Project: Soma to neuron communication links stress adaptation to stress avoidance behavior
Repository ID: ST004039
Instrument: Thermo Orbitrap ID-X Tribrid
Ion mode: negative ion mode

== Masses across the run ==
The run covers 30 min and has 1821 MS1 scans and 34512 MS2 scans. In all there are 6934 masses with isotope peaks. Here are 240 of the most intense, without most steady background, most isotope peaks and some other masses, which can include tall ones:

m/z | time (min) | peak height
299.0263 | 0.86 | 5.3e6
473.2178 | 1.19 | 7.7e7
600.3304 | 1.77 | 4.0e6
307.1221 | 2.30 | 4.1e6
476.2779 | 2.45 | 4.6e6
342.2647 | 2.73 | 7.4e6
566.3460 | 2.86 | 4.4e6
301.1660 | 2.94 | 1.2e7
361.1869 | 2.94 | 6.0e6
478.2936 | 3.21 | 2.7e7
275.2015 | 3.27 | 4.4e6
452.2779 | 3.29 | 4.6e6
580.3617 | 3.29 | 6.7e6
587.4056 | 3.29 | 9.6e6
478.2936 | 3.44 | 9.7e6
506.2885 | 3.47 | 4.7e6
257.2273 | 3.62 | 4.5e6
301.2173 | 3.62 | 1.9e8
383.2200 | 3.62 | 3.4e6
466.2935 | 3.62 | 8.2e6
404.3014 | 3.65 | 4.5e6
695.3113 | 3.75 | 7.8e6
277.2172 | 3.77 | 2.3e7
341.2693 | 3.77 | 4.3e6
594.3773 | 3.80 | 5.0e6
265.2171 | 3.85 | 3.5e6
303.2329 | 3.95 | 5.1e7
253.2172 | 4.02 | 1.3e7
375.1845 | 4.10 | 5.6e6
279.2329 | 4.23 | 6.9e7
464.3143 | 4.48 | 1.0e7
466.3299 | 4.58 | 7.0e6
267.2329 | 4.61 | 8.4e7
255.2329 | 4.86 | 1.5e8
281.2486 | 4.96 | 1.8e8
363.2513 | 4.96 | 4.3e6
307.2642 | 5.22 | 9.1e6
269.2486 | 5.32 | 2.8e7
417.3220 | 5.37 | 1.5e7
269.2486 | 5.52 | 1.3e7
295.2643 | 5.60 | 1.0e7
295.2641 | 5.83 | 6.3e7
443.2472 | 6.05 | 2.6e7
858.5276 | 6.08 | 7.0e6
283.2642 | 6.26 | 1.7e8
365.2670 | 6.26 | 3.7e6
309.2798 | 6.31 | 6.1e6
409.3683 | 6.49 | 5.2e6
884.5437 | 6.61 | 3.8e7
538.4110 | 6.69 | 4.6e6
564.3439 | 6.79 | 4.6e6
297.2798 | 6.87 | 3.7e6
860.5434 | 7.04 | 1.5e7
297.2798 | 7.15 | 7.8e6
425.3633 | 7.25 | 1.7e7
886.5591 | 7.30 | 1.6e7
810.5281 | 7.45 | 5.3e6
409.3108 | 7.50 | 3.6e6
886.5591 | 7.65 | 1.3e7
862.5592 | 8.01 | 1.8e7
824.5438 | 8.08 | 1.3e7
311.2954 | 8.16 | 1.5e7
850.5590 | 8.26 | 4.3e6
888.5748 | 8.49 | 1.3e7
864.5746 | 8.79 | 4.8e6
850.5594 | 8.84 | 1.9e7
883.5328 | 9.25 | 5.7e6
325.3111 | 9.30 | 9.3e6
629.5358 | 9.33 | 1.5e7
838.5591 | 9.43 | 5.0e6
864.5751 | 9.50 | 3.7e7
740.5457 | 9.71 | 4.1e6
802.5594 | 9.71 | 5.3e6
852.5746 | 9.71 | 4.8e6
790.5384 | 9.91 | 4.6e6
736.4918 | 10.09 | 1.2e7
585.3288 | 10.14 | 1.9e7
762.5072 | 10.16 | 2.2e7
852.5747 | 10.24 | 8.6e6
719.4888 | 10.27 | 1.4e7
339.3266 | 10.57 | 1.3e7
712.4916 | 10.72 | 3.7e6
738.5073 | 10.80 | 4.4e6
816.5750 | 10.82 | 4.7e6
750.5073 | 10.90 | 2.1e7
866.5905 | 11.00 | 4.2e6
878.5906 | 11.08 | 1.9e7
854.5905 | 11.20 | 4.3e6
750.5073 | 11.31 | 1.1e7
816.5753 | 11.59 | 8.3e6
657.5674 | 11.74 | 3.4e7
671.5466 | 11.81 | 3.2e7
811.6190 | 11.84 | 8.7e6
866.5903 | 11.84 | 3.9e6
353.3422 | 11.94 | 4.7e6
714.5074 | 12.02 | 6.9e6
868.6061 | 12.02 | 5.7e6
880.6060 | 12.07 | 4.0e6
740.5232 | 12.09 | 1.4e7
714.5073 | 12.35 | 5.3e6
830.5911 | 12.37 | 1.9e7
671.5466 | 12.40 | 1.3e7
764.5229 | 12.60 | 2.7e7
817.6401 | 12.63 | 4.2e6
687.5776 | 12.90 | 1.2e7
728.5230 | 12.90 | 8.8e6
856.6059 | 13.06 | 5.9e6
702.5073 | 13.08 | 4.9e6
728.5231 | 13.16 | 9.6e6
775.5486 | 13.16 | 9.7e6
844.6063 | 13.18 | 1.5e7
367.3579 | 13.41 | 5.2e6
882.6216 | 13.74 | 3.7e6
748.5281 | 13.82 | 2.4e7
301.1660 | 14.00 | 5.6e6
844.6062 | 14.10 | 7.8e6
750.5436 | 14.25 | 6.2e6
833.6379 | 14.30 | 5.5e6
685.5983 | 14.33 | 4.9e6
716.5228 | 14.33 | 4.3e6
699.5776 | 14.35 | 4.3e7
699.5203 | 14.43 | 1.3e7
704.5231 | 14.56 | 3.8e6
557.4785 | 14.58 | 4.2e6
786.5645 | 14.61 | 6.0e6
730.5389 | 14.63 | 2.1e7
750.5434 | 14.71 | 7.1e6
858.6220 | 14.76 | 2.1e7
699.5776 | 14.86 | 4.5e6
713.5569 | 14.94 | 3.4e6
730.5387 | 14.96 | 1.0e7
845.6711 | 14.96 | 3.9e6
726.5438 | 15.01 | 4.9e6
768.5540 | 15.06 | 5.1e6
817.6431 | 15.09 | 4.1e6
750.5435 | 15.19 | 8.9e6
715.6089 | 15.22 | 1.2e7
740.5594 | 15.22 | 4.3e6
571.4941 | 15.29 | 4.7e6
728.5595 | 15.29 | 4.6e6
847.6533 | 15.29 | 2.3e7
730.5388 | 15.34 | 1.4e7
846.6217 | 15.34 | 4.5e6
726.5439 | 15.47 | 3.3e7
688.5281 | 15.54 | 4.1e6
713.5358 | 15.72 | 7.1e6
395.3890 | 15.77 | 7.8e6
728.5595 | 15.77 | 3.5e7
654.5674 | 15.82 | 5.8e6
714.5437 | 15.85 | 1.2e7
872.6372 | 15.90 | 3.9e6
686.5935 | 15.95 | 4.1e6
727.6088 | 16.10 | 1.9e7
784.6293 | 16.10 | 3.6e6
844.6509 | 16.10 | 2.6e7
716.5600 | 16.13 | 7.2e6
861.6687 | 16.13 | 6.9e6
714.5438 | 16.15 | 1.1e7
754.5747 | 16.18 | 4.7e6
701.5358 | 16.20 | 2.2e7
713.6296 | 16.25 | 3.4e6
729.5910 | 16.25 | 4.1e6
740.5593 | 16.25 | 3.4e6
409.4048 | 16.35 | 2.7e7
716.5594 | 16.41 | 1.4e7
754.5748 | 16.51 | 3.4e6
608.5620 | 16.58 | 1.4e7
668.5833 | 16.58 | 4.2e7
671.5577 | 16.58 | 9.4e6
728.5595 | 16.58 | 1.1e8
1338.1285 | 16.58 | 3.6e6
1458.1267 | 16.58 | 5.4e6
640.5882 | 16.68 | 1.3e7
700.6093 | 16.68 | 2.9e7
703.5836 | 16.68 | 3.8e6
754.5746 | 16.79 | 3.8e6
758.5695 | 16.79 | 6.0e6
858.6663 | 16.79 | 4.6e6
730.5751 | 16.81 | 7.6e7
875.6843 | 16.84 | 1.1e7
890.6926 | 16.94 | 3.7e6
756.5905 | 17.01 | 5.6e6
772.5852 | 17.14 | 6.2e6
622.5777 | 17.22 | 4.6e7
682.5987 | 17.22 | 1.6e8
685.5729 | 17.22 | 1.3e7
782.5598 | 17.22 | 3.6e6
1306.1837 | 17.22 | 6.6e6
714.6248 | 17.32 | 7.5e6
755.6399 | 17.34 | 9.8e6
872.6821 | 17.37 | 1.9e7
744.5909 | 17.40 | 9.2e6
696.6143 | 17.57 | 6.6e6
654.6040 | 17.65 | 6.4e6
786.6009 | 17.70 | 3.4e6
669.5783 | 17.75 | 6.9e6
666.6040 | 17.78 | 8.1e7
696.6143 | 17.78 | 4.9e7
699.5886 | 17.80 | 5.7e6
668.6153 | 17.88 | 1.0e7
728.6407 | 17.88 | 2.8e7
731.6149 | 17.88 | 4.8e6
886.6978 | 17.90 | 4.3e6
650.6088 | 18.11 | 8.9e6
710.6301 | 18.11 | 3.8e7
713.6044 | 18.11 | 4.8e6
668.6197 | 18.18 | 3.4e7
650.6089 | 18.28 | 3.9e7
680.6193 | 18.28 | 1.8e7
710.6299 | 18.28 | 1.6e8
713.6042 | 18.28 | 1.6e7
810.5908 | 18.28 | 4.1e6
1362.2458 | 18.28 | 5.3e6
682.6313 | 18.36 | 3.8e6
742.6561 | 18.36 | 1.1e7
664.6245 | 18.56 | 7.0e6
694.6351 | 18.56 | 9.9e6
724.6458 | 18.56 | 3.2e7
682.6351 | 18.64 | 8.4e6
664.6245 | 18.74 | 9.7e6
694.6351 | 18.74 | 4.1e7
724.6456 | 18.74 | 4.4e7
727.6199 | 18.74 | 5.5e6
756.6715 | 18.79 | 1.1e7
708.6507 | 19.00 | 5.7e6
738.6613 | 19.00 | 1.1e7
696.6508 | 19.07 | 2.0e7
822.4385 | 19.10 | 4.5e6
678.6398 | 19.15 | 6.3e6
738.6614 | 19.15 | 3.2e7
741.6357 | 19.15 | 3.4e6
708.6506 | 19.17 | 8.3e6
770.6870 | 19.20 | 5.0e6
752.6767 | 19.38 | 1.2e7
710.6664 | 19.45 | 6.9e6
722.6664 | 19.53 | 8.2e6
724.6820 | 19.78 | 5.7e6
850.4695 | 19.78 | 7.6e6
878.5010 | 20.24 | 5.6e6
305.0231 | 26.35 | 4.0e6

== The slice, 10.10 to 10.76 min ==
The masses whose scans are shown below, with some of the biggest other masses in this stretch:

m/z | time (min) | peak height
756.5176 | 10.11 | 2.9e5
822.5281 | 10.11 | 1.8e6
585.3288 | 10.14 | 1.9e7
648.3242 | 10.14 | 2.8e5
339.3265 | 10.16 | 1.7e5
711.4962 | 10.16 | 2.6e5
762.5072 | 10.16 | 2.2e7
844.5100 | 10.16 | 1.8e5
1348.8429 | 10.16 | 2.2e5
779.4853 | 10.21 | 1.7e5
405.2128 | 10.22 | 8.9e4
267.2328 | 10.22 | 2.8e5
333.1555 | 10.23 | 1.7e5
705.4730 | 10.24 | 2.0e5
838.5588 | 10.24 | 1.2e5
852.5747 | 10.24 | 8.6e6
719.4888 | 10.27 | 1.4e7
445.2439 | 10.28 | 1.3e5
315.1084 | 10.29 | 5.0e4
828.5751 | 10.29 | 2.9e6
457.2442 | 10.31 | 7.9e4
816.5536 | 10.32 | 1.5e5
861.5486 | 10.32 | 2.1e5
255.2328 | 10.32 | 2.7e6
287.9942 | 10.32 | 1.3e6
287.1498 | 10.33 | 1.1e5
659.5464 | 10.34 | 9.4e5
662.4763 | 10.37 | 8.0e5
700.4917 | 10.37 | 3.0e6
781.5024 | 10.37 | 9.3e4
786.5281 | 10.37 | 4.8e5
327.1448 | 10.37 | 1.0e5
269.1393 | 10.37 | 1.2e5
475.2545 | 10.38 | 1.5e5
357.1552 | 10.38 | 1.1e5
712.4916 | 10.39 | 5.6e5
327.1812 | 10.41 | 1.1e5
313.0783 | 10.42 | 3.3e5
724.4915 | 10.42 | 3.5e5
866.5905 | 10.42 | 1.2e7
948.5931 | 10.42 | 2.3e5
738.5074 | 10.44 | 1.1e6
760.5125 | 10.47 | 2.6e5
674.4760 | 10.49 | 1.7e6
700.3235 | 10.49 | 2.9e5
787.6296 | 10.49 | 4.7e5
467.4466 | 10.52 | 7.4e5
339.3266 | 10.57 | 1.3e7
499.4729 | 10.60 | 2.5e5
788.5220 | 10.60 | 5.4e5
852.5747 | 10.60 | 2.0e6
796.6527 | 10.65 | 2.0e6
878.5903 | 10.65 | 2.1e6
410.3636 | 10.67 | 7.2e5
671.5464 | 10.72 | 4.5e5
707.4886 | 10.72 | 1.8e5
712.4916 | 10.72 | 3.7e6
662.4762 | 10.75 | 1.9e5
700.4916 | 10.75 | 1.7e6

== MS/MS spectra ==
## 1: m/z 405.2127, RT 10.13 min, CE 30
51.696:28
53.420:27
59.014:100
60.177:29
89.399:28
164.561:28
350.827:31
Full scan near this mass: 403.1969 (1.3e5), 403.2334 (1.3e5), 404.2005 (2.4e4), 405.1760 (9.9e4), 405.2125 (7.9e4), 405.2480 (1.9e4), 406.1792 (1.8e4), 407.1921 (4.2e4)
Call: Tentative composition C19H33O9-. A better scan would help confirm this. Some main peaks are unassigned, so the spectrum may be mixed. The spectrum may be mixed.

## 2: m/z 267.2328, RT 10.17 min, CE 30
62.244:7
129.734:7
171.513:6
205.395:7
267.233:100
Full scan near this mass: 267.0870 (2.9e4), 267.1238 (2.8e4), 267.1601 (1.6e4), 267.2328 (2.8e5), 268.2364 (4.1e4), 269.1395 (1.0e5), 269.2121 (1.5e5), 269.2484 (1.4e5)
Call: The ion is C17H31O2-. A better scan would help confirm this.

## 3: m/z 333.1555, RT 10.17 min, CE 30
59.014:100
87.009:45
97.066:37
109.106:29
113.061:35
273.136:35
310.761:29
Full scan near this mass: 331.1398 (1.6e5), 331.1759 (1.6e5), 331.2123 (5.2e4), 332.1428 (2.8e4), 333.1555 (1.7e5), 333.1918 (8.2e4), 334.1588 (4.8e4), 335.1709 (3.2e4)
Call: Tentative composition C15H25O8-.
Fragment ions:
59.014: C2H3O2-
87.009: C3H3O3-
97.066: C6H9O-
113.061: C6H9O2-

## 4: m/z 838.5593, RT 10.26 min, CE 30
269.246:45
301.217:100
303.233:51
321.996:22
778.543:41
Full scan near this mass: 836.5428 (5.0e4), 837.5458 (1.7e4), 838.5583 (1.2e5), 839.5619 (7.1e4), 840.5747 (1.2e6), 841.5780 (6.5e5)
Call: Tentative composition C46H81NO10P-.
Fragment ions:
301.217: C20H29O2-
303.233: C20H31O2-

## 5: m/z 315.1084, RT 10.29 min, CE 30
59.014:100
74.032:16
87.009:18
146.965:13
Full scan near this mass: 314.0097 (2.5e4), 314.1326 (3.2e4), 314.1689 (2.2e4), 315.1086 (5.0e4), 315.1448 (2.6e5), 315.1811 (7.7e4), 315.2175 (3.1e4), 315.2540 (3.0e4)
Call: The ion is C14H19O8-.
Fragment ions:
59.014: C2H3O2-
87.009: C3H3O3-

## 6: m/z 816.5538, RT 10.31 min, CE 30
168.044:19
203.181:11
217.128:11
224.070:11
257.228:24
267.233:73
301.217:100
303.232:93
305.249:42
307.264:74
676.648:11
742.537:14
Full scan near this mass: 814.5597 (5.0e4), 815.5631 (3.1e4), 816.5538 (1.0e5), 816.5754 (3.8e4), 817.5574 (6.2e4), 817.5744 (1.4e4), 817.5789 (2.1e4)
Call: C47H79NO8P-; most likely C47H80NO8P as [M-H]-. No structure assigned. Likely class: Glycerophospholipids.
Possible structures for C47H80NO8P [M-H]- (probability):
0.45 CCC=CCC=CCC=CCC=CCC=CCCCC(=O)OC(COC(=O)CCCCCCCCCC=CCC=CCCCCC)COP(=O)(O)OCCN(C)C
0.55 not listed
Fragment ions:
168.044: C4H11NO4P-
203.181: C15H23-
224.070: C7H15NO5P-
257.228: C19H29-
267.233: C17H31O2-
301.217: C20H29O2-
303.232: C20H31O2-
305.249: C20H33O2-
307.264: C20H35O2-

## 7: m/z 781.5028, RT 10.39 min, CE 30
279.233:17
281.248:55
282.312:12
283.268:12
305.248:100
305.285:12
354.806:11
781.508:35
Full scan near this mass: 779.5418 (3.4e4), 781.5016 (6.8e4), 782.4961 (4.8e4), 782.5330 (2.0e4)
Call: Tentative composition C43H74O10P-. Another ion of the same compound would help confirm this.
Fragment ions:
279.233: C18H31O2-
281.248: C18H33O2-
305.248: C20H33O2-
305.285: C21H37O-
781.508: C43H74O10P- (precursor)

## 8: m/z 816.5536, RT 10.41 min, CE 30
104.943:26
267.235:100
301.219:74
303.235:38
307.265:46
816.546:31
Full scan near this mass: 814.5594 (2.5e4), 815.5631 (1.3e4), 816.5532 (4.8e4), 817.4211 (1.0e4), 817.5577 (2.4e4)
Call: C47H79NO8P-; most likely C47H80NO8P as [M-H]-. No structure assigned.

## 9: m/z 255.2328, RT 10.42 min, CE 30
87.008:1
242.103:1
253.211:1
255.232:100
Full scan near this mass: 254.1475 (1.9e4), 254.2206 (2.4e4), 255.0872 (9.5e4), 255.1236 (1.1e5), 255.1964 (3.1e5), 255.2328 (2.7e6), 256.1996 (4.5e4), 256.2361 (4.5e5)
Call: Tentative composition C16H31O2-. A better scan would help confirm this.

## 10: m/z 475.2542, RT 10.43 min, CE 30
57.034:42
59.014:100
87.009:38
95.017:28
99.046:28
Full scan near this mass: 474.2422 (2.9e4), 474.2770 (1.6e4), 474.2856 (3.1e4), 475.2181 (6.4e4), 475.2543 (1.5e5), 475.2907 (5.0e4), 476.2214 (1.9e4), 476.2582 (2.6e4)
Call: Tentative composition C23H39O10-.
Fragment ions:
57.034: C3H5O-
59.014: C2H3O2-
87.009: C3H3O3-
99.046: C5H7O2-

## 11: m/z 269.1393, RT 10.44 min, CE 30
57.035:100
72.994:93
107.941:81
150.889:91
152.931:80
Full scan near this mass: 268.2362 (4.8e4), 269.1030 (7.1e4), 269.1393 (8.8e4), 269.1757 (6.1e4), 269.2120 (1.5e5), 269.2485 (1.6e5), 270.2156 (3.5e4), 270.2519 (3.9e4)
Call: Tentative composition C14H21O5-. A better scan would help confirm this. The spectrum may be mixed.

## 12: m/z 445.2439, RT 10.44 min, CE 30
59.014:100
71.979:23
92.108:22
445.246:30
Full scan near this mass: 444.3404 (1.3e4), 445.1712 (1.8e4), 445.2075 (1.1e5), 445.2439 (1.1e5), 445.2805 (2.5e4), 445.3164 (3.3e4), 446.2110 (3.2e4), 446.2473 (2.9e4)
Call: Tentative composition C22H37O9-. A better scan would help confirm this. The spectrum may be mixed.
Fragment ions:
59.014: C2H3O2-
445.246: C22H37O9- (precursor)

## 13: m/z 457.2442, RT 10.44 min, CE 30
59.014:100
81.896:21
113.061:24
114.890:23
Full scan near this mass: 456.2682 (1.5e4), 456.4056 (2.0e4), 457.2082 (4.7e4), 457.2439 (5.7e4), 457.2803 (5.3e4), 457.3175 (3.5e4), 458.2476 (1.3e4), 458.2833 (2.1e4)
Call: Tentative composition C23H37O9-. A better scan would help confirm this. The spectrum may be mixed.
Fragment ions:
59.014: C2H3O2-
113.061: C6H9O2-

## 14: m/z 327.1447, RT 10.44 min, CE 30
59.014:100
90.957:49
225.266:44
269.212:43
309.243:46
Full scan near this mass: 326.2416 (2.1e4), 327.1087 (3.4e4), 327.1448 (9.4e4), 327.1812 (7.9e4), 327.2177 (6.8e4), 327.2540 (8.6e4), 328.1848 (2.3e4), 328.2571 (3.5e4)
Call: Tentative composition C16H23O7-. A better scan would help confirm this. The spectrum may be mixed.

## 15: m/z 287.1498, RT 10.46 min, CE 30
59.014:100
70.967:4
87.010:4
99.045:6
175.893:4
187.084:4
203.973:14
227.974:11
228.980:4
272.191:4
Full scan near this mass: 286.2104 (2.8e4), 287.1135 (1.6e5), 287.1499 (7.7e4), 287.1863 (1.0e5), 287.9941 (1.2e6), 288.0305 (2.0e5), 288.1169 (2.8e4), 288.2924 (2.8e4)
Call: Tentative composition C14H23O6-. The spectrum may be mixed.
Fragment ions:
59.014: C2H3O2-
87.010: C3H3O3-
99.045: C5H7O2- (C9H16O4 lost)

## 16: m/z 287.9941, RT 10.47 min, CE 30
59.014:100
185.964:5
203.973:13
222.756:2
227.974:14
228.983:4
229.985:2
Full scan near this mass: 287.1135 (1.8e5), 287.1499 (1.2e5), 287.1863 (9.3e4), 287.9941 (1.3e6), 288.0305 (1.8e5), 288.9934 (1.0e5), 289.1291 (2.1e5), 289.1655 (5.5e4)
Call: Formula candidates: C8H8N3O5P2-, score 0.61; C6H11NO8PS-, score 0.14. If right, neutral C8H9N3O5P2, [M-H]-. Under C8H8N3O5P2-: fragments: 227.974 C6H4N3O3P2-, 203.973 C4H4N3O3P2-, 59.014 C2H3O2-. Mass differences fit C2H4O2 to 227.974.

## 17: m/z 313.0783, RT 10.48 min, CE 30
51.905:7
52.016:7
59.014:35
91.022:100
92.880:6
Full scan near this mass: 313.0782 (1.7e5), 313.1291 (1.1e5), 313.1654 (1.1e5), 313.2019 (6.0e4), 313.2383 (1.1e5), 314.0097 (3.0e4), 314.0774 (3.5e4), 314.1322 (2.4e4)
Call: Formula candidates: C11H21O6S2-, score 0.74. If right, neutral C11H22O6S2, [M-H]-. Under C11H21O6S2-: assigned product ions: 91.022 C3H7OS-, 59.014 C2H3O2-. The spectrum may be mixed.

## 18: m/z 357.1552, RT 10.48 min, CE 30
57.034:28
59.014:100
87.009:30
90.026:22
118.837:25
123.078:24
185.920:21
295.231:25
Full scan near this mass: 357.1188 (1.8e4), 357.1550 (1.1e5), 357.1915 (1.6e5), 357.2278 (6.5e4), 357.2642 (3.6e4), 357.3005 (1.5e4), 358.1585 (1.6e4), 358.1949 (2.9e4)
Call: The ion is C17H25O8-. A better scan would help confirm this. The spectrum may be mixed.
Fragment ions:
57.034: C3H5O-
59.014: C2H3O2-
87.009: C3H3O3-

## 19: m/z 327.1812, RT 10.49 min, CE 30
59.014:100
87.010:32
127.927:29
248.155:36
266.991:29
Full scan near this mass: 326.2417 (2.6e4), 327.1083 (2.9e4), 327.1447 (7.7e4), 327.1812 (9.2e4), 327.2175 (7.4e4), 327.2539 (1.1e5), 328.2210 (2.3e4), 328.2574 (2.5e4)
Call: Tentative composition C17H27O6-. The spectrum may be mixed.
Fragment ions:
59.014: C2H3O2-
87.010: C3H3O3-

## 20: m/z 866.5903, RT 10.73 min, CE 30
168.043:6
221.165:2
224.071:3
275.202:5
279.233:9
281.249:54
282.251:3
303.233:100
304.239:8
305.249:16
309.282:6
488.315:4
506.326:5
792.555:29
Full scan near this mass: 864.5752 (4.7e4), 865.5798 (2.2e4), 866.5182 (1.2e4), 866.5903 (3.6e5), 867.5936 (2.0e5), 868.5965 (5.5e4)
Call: Fragments are those of a phosphatidylcholine. Mass fits PC 18:1_20:4, C46H82NO8P, as [M+CH3COO]-. Double-bond positions are not determined.
Fragment ions:
168.043: C4H11NO4P-
275.202: C18H27O2-
279.233: C18H31O2-
281.249: C18H33O2-
303.233: C20H31O2-
305.249: C20H33O2-
506.326: C25H49NO7P-
792.555: C45H79NO8P- (C3H6O2 lost)

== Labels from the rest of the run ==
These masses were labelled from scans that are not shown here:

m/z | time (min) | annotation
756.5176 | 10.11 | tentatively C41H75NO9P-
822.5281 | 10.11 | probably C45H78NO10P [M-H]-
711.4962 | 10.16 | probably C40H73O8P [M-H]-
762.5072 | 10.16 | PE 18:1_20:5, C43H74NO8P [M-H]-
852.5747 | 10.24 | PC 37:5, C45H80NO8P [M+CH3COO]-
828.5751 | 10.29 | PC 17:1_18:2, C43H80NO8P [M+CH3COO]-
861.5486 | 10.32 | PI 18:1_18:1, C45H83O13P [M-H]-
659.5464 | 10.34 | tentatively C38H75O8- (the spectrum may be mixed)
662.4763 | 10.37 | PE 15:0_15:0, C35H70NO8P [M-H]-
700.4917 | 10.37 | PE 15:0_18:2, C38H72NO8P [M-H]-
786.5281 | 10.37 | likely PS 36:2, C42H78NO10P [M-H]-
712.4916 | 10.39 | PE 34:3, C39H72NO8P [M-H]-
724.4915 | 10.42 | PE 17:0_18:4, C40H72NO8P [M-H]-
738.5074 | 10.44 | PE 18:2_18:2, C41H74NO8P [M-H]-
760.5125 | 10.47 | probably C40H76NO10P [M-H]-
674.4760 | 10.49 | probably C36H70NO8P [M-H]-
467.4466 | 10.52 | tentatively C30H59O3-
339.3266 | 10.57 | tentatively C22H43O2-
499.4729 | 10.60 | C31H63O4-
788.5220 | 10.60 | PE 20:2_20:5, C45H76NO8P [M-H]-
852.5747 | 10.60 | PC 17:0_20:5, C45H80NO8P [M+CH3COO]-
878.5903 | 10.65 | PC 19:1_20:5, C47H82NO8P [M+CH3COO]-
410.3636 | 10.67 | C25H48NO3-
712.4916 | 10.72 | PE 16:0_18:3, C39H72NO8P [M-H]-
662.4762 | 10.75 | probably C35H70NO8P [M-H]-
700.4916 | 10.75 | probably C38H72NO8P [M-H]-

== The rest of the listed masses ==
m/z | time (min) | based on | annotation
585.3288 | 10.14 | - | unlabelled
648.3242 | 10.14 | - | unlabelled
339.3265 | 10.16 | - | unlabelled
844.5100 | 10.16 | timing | probably [M-H+CH3COONa]- of the molecule that gives 762.5072 (PE 18:1_20:5)
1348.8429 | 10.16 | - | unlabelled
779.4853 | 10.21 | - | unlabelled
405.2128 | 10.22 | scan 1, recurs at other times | tentatively C19H33O9- (the spectrum may be mixed) (perhaps background, or a peak's tail)
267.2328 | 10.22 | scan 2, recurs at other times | probably C17H31O2- (perhaps background, or a peak's tail)
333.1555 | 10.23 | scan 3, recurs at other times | tentatively C15H25O8- (perhaps background, or a peak's tail)
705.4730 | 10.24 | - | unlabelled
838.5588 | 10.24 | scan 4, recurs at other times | tentatively C46H81NO10P- (perhaps background, or a peak's tail)
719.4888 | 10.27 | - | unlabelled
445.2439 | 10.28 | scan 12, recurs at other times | tentatively C22H37O9- (the spectrum may be mixed) (perhaps background, or a peak's tail)
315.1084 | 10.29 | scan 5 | C14H19O8-
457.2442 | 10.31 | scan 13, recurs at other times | tentatively C23H37O9- (the spectrum may be mixed) (perhaps background, or a peak's tail)
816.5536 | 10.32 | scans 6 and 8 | probably C47H80NO8P [M-H]-
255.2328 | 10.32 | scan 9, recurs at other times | tentatively C16H31O2- (perhaps background, or a peak's tail)
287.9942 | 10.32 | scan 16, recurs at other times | unlabelled (perhaps background, or a peak's tail)
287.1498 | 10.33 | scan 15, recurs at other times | tentatively C14H23O6- (the spectrum may be mixed) (perhaps background, or a peak's tail)
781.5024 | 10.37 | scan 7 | tentatively C43H74O10P-
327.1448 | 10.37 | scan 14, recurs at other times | tentatively C16H23O7- (the spectrum may be mixed) (perhaps background, or a peak's tail)
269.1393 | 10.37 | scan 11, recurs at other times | tentatively C14H21O5- (the spectrum may be mixed) (perhaps background, or a peak's tail)
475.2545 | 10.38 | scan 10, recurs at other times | tentatively C23H39O10- (perhaps background, or a peak's tail)
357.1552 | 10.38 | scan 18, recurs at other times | probably C17H25O8- (the spectrum may be mixed) (perhaps background, or a peak's tail)
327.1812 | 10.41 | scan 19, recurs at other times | tentatively C17H27O6- (the spectrum may be mixed) (perhaps background, or a peak's tail)
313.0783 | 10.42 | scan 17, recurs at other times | unlabelled (perhaps background, or a peak's tail)
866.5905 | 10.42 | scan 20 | PC 18:1_20:4, C46H82NO8P [M+CH3COO]-
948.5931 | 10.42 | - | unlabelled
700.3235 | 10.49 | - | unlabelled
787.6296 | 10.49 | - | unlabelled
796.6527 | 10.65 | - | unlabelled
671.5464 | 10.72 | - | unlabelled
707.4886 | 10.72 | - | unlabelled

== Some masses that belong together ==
- At 10.16 min, 2 masses probably come from one molecule, PE 18:1_20:5 (C43H74NO8P): 762.5072 [M-H]- and 844.5100 [M-H+CH3COONa]-.